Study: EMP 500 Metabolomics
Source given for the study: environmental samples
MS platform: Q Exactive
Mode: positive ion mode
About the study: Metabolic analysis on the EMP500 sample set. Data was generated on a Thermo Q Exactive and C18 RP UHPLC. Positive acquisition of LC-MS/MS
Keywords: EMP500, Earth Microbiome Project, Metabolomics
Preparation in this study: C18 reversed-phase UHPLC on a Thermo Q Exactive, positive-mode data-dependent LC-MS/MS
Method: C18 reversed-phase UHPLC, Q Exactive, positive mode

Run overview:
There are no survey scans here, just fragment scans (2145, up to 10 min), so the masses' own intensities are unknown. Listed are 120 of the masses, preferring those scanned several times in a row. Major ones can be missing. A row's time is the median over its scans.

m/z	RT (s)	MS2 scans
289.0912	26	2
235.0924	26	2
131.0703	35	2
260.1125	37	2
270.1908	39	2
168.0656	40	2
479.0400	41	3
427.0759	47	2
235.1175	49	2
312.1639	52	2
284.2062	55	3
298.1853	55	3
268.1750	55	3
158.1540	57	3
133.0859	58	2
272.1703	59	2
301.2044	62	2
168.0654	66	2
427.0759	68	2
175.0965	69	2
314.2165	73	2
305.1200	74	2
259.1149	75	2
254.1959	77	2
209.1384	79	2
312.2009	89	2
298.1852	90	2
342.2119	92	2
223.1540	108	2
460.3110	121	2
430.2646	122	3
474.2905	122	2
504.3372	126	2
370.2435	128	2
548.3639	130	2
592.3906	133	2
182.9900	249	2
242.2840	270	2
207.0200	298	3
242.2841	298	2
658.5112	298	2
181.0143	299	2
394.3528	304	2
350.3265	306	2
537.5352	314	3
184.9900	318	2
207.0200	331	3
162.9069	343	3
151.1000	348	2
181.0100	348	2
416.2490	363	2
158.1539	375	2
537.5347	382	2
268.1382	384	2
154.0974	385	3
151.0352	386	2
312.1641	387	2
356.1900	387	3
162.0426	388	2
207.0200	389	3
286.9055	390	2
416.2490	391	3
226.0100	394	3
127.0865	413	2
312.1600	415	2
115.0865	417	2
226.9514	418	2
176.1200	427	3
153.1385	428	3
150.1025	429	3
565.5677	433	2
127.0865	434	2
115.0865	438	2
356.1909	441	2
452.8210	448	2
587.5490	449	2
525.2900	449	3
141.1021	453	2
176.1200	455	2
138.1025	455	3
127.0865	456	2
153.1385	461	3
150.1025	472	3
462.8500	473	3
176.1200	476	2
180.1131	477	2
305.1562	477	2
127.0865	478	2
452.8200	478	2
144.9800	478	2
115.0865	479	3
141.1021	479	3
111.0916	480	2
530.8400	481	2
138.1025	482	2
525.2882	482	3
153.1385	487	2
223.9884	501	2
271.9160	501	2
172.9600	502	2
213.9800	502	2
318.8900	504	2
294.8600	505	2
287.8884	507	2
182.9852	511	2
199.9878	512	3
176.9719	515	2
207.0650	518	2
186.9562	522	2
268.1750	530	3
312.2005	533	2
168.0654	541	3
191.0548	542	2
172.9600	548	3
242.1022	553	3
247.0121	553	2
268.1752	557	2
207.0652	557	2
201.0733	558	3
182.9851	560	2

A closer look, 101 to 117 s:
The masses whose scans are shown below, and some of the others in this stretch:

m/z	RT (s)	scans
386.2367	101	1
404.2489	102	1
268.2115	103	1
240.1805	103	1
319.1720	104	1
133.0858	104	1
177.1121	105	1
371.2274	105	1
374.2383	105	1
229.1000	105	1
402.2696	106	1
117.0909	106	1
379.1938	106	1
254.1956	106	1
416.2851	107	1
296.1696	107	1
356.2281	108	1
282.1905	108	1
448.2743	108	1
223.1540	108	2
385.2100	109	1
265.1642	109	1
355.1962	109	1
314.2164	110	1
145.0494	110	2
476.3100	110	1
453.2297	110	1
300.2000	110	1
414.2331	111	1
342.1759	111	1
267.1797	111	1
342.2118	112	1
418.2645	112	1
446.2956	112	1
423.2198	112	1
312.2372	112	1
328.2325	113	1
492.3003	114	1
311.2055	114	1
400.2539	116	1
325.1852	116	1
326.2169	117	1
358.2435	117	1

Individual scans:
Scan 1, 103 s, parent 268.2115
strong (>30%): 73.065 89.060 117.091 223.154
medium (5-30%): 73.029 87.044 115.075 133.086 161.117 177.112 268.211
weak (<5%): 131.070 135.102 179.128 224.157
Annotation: Likely formula C12H26O5 ([M+NH4]+, ion C12H30NO5+).
Structure candidates for C12H26O5 [M+NH4]+, most likely first: 0.10 3,6,9,12,15-Pentaoxaheptadecane, CCOCCOCCOCCOCCOCC; 0.90 something else
Peak assignments: 73.029 = C3H5O2+; 73.065 = C4H9O+; 87.044 = C4H7O2+; 89.060 = C4H9O2+; 115.075 = C6H11O2+; 117.091 = C6H13O2+; 131.070 = C6H11O3+; 223.154 = C10H23O5+; 268.211 = C12H30NO5+ (precursor)

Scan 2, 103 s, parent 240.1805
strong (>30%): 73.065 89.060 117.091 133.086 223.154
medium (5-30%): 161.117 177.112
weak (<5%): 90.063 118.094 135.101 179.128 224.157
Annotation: Likely 3,6,9,12-Tetraoxatetradecan-1-ol, CCOCCOCCOCCOCCO (C10H22O5, [M+NH4]+). Class: Organooxygen compounds.
Structure candidates for C10H22O5 [M+NH4]+, most likely first: 0.75 3,6,9,12-Tetraoxatetradecan-1-ol, CCOCCOCCOCCOCCO; 0.25 something else
Peak assignments: 73.065 = C4H9O+; 89.060 = C4H9O2+; 117.091 = C6H13O2+; 135.101 = C6H15O3+; 161.117 = C8H17O3+; 177.112 = C8H17O4+; 179.128 = C8H19O4+; 223.154 = C10H23O5+

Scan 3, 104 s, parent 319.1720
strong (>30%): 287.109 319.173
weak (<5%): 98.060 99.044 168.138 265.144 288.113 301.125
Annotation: Composition C13H28NaO7+; not identified further. This ion alone may not settle the call.

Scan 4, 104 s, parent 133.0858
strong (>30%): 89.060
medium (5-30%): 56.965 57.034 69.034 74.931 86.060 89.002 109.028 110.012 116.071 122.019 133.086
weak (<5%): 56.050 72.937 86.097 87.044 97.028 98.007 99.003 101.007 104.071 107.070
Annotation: Composition C6H13O3+; not identified further. Possibly formed in the source.
Peak assignments: 57.034 = C3H5O+; 69.034 = C4H5O+; 89.060 = C4H9O2+

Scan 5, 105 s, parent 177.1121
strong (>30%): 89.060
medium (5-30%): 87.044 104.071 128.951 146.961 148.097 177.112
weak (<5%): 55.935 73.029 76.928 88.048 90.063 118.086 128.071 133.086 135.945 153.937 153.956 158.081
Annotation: Best ion formula, uncertain: C8H17O4+.
Peak assignments: 87.044 = C4H7O2+; 89.060 = C4H9O2+; 177.112 = C8H17O4+ (precursor)

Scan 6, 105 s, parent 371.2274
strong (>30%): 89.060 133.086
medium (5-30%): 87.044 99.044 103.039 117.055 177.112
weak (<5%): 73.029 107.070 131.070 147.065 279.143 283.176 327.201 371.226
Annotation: Likely Octaethylene glycol, OCCOCCOCCOCCOCCOCCOCCOCCO (C16H34O9, [M+H]+). Class: Organooxygen compounds.
Structure candidates for C16H34O9 [M+H]+, most likely first: 0.71 Octaethylene glycol, OCCOCCOCCOCCOCCOCCOCCOCCO; 0.29 something else
Peak assignments: 87.044 = C4H7O2+; 89.060 = C4H9O2+; 99.044 = C5H7O2+; 103.039 = C4H7O3+; 117.055 = C5H9O3+; 177.112 = C8H17O4+; 371.226 = C16H35O9+ (precursor)

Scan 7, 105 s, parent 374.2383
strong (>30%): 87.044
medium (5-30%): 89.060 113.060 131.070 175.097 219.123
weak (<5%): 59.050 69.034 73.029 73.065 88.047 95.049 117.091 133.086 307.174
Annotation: Best ion formula, uncertain: C15H36NO9+.
Structure candidates for C15H32O9 [M+NH4]+, most likely first: 0.41 COC(O)COCCOCCOCCOCCOCCOCCO; 0.59 something else
Peak assignments: 87.044 = C4H7O2+; 89.060 = C4H9O2+; 113.060 = C6H9O2+; 131.070 = C6H11O3+; 175.097 = C8H15O4+; 307.174 = C14H27O7+

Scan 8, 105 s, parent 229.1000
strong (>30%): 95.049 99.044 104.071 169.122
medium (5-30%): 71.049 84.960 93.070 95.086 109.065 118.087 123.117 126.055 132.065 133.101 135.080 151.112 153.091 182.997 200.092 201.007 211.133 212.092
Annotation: By mass alone: 169.122 C10H17O2+, 151.112 C10H15O+, 135.080 C9H11O+, 126.055 C6H8NO2+, 123.117 C9H15+, 118.087 C5H12NO2+, 109.065 C7H9O+, 104.071 C4H10NO2+, 99.044 C5H7O2+, 95.086 C7H11+, 95.049 C6H7O+, 93.070 C7H9+, 71.049 C4H7O+. Formula candidates: C10H17N2O2S+ 0.39.

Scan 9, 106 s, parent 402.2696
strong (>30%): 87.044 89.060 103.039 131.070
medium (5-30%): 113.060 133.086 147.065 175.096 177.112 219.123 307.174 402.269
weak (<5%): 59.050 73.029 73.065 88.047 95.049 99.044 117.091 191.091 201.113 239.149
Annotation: Likely formula C17H36O9 ([M+NH4]+, ion C17H40NO9+).
Structure candidates for C17H36O9 [M+NH4]+, most likely first: 0.28 COCCOCCOCCOCCOCCOCCOCCOCCO; 0.72 something else
Peak assignments: 59.050 = C3H7O+; 73.029 = C3H5O2+; 73.065 = C4H9O+; 87.044 = C4H7O2+; 89.060 = C4H9O2+; 103.039 = C4H7O3+; 113.060 = C6H9O2+; 117.091 = C6H13O2+; 131.070 = C6H11O3+; 147.065 = C6H11O4+; 175.096 = C8H15O4+; 177.112 = C8H17O4+; 191.091 = C8H15O5+; 219.123 = C10H19O5+; 307.174 = C14H27O7+; 402.269 = C17H40NO9+ (precursor)

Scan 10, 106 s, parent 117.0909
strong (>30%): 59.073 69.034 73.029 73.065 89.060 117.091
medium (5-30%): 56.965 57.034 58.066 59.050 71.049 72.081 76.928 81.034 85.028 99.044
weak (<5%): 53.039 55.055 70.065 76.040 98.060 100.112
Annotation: Composition C6H13O2+; not identified further. Possibly formed in the source.
Peak assignments: 53.039 = C4H5+; 55.055 = C4H7+; 57.034 = C3H5O+; 59.050 = C3H7O+; 69.034 = C4H5O+; 71.049 = C4H7O+; 73.029 = C3H5O2+; 73.065 = C4H9O+; 89.060 = C4H9O2+; 117.091 = C6H13O2+ (precursor)

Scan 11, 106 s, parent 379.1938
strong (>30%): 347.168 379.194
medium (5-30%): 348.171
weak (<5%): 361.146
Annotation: Likely formula C15H32O9 ([M+Na]+, ion C15H32NaO9+). This ion alone may not settle the call.
Peak assignments: 347.168 = C14H28NaO8+; 379.194 = C15H32NaO9+ (precursor)

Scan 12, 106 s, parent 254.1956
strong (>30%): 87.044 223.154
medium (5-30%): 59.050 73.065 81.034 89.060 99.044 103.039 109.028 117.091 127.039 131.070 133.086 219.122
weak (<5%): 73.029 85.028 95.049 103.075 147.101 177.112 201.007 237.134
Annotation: Best ion formula, uncertain: C11H28NO5+. This scan alone may not settle the call.
Structure candidates for C11H24O5 [M+NH4]+, most likely first: 0.15 1-[2-[2-(2-ethoxyethoxy)ethoxy]ethoxy]-2-methoxyethane, CCOCCOCCOCCOCCOC; 0.85 something else
Peak assignments: 59.050 = C3H7O+; 73.029 = C3H5O2+; 73.065 = C4H9O+; 81.034 = C5H5O+; 87.044 = C4H7O2+; 89.060 = C4H9O2+; 99.044 = C5H7O2+; 103.039 = C4H7O3+; 103.075 = C5H11O2+; 117.091 = C6H13O2+; 131.070 = C6H11O3+; 223.154 = C10H23O5+

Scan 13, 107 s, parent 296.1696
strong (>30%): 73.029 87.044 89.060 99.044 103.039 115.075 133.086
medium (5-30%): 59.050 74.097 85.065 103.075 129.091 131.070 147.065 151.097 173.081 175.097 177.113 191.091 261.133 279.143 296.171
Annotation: Composition C12H26NO7+; not identified further.
Peak assignments: 59.050 = C3H7O+; 73.029 = C3H5O2+; 85.065 = C5H9O+; 87.044 = C4H7O2+; 89.060 = C4H9O2+; 99.044 = C5H7O2+; 103.039 = C4H7O3+; 103.075 = C5H11O2+; 115.075 = C6H11O2+; 129.091 = C7H13O2+; 131.070 = C6H11O3+; 147.065 = C6H11O4+; 151.097 = C6H15O4+; 175.097 = C8H15O4+; 177.113 = C8H17O4+; 191.091 = C8H15O5+; 261.133 = C12H21O6+; 279.143 = C12H23O7+; 296.171 = C12H26NO7+ (precursor)

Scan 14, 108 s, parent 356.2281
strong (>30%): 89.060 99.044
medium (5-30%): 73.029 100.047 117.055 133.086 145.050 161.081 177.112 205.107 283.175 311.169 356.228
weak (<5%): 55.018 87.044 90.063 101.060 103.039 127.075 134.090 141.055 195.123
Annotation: Best ion formula, uncertain: C15H34NO8+.
Structure candidates for C15H30O8 [M+NH4]+, most likely first: 0.06 CCOC(=O)CCOCCOCCOCCOCCOCCO; 0.05 O=CCCOCCOCCOCCOCCOCCOCCO (in silico); 0.04 OCCOCCOCCOCCOCCOCCOCC1CO1; 0.85 something else
Peak assignments: 73.029 = C3H5O2+; 89.060 = C4H9O2+; 99.044 = C5H7O2+; 117.055 = C5H9O3+; 145.050 = C6H9O4+; 161.081 = C7H13O4+; 177.112 = C8H17O4+; 195.123 = C8H19O5+; 283.175 = C12H27O7+; 311.169 = C13H27O8+; 356.228 = C15H34NO8+ (precursor)

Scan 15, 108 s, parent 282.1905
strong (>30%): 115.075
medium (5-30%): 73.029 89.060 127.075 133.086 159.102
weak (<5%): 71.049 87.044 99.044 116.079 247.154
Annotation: Likely formula C12H24O6 ([M+NH4]+, ion C12H28NO6+).
Structure candidates for C12H24O6 [M+NH4]+, most likely first: 0.26 2-[2-[2-(2-hydroxyethoxy)ethoxy]ethoxy]ethyl butanoate, CCCC(=O)OCCOCCOCCOCCO; 0.13 CC(=O)CCOCCOCCOCCOCCO; 0.13 CC(C)C(=O)OCCOCCOCCOCCO; 0.48 something else
Peak assignments: 73.029 = C3H5O2+; 87.044 = C4H7O2+; 89.060 = C4H9O2+; 115.075 = C6H11O2+; 127.075 = C7H11O2+; 247.154 = C12H23O5+

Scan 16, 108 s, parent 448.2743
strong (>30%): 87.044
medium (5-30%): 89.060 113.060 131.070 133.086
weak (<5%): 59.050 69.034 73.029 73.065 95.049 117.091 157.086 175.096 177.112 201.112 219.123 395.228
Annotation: Best ion formula, uncertain: C18H42NO11+.
Peak assignments: 73.029 = C3H5O2+; 87.044 = C4H7O2+; 89.060 = C4H9O2+; 113.060 = C6H9O2+; 131.070 = C6H11O3+; 175.096 = C8H15O4+; 219.123 = C10H19O5+

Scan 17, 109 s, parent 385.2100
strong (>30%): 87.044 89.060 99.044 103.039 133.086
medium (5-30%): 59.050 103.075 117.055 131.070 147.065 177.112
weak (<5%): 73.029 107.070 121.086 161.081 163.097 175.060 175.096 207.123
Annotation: By mass alone: 131.070 C6H11O3+, 117.055 C5H9O3+, 103.039 C4H7O3+, 99.044 C5H7O2+, 89.060 C4H9O2+, 87.044 C4H7O2+, 59.050 C3H7O+. Possible markers: 89.060 (polyethylene glycol unit).

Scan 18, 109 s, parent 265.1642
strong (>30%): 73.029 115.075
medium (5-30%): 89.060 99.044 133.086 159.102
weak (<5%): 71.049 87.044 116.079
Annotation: Elutes with scan 15, and the two masses fit one molecule, C12H24O6, as [M+NH4]+ there and [M+H]+ here. The ion is then C12H25O6+.
Peak assignments: 73.029 = C3H5O2+; 87.044 = C4H7O2+; 89.060 = C4H9O2+; 99.044 = C5H7O2+; 115.075 = C6H11O2+; 159.102 = C8H15O3+

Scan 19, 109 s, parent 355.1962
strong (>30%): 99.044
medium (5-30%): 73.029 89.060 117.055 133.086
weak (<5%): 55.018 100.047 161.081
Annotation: Likely formula C15H30O9 ([M+H]+, ion C15H31O9+).
Structure candidates for C15H30O9 [M+H]+, most likely first: 0.45 O=C(O)CCOCCOCCOCCOCCOCCOCCO; 0.04 O=C(CCOCCOCCOCCO)OCCOCCOCCO (in silico); 0.51 something else
Peak assignments: 73.029 = C3H5O2+; 89.060 = C4H9O2+; 99.044 = C5H7O2+; 117.055 = C5H9O3+; 161.081 = C7H13O4+

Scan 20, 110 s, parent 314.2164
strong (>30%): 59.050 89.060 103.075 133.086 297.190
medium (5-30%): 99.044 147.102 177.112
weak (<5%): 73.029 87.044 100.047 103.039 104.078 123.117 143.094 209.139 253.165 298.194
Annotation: Likely hexaethylene glycol monomethyl ether, COCCOCCOCCOCCOCCOCCO (C13H28O7, [M+NH4]+).
Structure candidates for C13H28O7 [M+NH4]+, most likely first: 0.78 hexaethylene glycol monomethyl ether, COCCOCCOCCOCCOCCOCCO; 0.22 something else
Peak assignments: 59.050 = C3H7O+; 89.060 = C4H9O2+; 99.044 = C5H7O2+; 103.039 = C4H7O3+; 103.075 = C5H11O2+; 147.102 = C7H15O3+; 297.190 = C13H29O7+

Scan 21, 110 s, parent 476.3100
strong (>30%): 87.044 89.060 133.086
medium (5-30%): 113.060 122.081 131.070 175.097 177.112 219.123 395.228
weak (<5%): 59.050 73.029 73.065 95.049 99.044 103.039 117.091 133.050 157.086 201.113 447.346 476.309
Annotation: By mass alone: 131.070 C6H11O3+, 122.081 C4H12NO3+, 113.060 C6H9O2+, 89.060 C4H9O2+, 87.044 C4H7O2+. Possible markers: 89.060 (polyethylene glycol unit).

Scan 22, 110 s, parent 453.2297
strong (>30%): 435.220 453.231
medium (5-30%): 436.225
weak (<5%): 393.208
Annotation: Best ion formula, uncertain: C28H29N4O2+.

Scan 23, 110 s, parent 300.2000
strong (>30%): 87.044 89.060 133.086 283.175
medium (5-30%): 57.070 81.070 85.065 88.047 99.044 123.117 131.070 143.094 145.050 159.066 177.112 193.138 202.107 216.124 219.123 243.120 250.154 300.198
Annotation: Composition C12H30NO7+; not identified further. Class: Organooxygen compounds.
Peak assignments: 57.070 = C4H9+; 81.070 = C6H9+; 85.065 = C5H9O+; 87.044 = C4H7O2+; 89.060 = C4H9O2+; 99.044 = C5H7O2+; 123.117 = C9H15+; 131.070 = C6H11O3+; 145.050 = C6H9O4+; 159.066 = C7H11O4+; 202.107 = C9H16NO4+; 216.124 = C10H18NO4+; 219.123 = C10H19O5+; 283.175 = C12H27O7+

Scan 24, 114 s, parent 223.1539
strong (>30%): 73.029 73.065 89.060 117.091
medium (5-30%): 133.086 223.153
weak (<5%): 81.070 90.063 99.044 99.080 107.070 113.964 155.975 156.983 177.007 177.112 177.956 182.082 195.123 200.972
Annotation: Comes out with scan 2, and the two masses fit one molecule, C10H22O5, as [M+NH4]+ there and [M+H]+ here. [M+H]+ of C10H22O5; a weak lead is 3,6,9,12-Tetraoxatetradecan-1-ol, CCOCCOCCOCCOCCO or something close to it. Class: Organooxygen compounds.
Structure candidates for C10H22O5 [M+H]+, most likely first: 0.45 3,6,9,12-Tetraoxatetradecan-1-ol, CCOCCOCCOCCOCCO; 0.55 something else
Peak assignments: 73.029 = C3H5O2+; 73.065 = C4H9O+; 89.060 = C4H9O2+; 107.070 = C4H11O3+; 117.091 = C6H13O2+; 223.153 = C10H23O5+ (precursor)

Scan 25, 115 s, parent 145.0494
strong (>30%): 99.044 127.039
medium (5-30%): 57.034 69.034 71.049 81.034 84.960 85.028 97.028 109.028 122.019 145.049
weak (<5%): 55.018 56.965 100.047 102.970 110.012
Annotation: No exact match. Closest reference: Monomethyl glutaric acid, COC(=O)CCCC(=O)O ([M+H-H2O]+ 129.0546), shifted by +15.9949 (+O). Ion formula C6H9O4+. The formula is firmer than the structure.
Peak assignments: 55.018 = C3H3O+; 57.034 = C3H5O+; 69.034 = C4H5O+; 71.049 = C4H7O+; 81.034 = C5H5O+; 85.028 = C4H5O2+; 97.028 = C5H5O2+; 99.044 = C5H7O2+; 127.039 = C6H7O3+; 145.049 = C6H9O4+ (precursor)

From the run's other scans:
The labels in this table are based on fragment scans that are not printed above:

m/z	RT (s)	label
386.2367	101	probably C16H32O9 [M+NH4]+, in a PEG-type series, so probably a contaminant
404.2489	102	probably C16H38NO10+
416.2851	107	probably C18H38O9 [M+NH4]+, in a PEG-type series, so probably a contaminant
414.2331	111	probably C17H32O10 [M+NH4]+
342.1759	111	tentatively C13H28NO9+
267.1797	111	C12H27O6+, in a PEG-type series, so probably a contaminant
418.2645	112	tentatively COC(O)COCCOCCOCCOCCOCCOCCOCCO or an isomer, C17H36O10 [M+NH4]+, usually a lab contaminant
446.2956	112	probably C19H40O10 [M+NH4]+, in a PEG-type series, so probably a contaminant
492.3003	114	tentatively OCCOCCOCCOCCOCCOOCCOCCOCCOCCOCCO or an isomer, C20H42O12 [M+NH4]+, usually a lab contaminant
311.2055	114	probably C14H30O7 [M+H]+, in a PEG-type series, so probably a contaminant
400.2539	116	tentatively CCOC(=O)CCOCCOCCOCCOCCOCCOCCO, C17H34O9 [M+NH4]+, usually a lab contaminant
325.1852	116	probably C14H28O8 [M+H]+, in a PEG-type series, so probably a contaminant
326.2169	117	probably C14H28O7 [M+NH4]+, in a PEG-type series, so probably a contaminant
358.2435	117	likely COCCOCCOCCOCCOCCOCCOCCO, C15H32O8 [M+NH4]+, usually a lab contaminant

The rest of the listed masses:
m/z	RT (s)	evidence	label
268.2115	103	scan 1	probably C12H26O5 [M+NH4]+
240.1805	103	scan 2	likely 3,6,9,12-Tetraoxatetradecan-1-ol, C10H22O5 [M+NH4]+, usually a lab contaminant
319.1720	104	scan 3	probably C13H28NaO7+
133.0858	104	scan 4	C6H13O3+
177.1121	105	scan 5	tentatively C8H17O4+
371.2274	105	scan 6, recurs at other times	likely Octaethylene glycol, C16H34O9 [M+H]+, usually a lab contaminant (perhaps background, or a peak's tail)
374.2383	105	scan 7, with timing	probably [M+NH4]+ of the molecule that gives 379.1938 (C15H32O9)
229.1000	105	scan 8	unassigned
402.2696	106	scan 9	probably C17H36O9 [M+NH4]+, in a PEG-type series, so probably a contaminant
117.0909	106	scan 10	C6H13O2+
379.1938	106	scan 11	probably C15H32O9 [M+Na]+
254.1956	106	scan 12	tentatively C11H28NO5+
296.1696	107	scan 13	C12H26NO7+, in a PEG-type series, so probably a contaminant
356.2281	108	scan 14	tentatively C15H34NO8+, in a PEG-type series, so probably a contaminant
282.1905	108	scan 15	probably C12H24O6 [M+NH4]+, in a PEG-type series, so probably a contaminant
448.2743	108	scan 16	tentatively C18H42NO11+
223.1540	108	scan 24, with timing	probably [M+H]+ of the molecule that gives 240.1805 (likely 3,6,9,12-Tetraoxatetradecan-1-ol), usually a lab contaminant
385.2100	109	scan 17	unassigned
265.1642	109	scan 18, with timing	probably [M+H]+ of the molecule that gives 282.1905 (C12H24O6), in a PEG-type series, so probably a contaminant
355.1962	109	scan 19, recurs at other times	probably C15H30O9 [M+H]+ (perhaps background, or a peak's tail)
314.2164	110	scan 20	likely hexaethylene glycol monomethyl ether, C13H28O7 [M+NH4]+, usually a lab contaminant
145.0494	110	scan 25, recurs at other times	C6H9O4+ (perhaps background, or a peak's tail)
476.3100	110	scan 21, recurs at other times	unassigned (perhaps background, or a peak's tail)
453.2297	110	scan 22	tentatively C28H29N4O2+
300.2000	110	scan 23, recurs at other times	C12H30NO7+ (perhaps background, or a peak's tail)
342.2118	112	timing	probably [M+NH4]+ of the molecule that gives 325.1852 (C14H28O8), in a PEG-type series, so probably a contaminant
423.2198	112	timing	probably [M+Na]+ of the molecule that gives 418.2645 (tentatively COC(O)COCCOCCOCCOCCOCCOCCOCCO or an isomer), usually a lab contaminant
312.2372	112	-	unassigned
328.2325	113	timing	probably [M+NH4]+ of the molecule that gives 311.2055 (C14H30O7), in a PEG-type series, so probably a contaminant

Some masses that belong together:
- At 103 s, 2 masses probably come from one molecule, likely 3,6,9,12-Tetraoxatetradecan-1-ol (C10H22O5), usually a lab contaminant: 240.1805 [M+NH4]+ and 223.1540 [M+H]+.
- At 106 s, 2 masses probably come from one molecule, C15H32O9: 379.1938 [M+Na]+ and 374.2383 [M+NH4]+.
- At 108 s, 2 masses probably come from one molecule, C12H24O6, in a PEG-type series, so probably a contaminant: 282.1905 [M+NH4]+ and 265.1642 [M+H]+.
- At 112 s, 2 masses probably come from one molecule, tentatively COC(O)COCCOCCOCCOCCOCCOCCOCCO or an isomer (C17H36O10), usually a lab contaminant: 418.2645 [M+NH4]+ and 423.2198 [M+Na]+.
- At 114 s, 2 masses probably come from one molecule, C14H30O7, in a PEG-type series, so probably a contaminant: 311.2055 [M+H]+ and 328.2325 [M+NH4]+.
- At 116 s, 2 masses probably come from one molecule, C14H28O8, in a PEG-type series, so probably a contaminant: 325.1852 [M+H]+ and 342.2118 [M+NH4]+.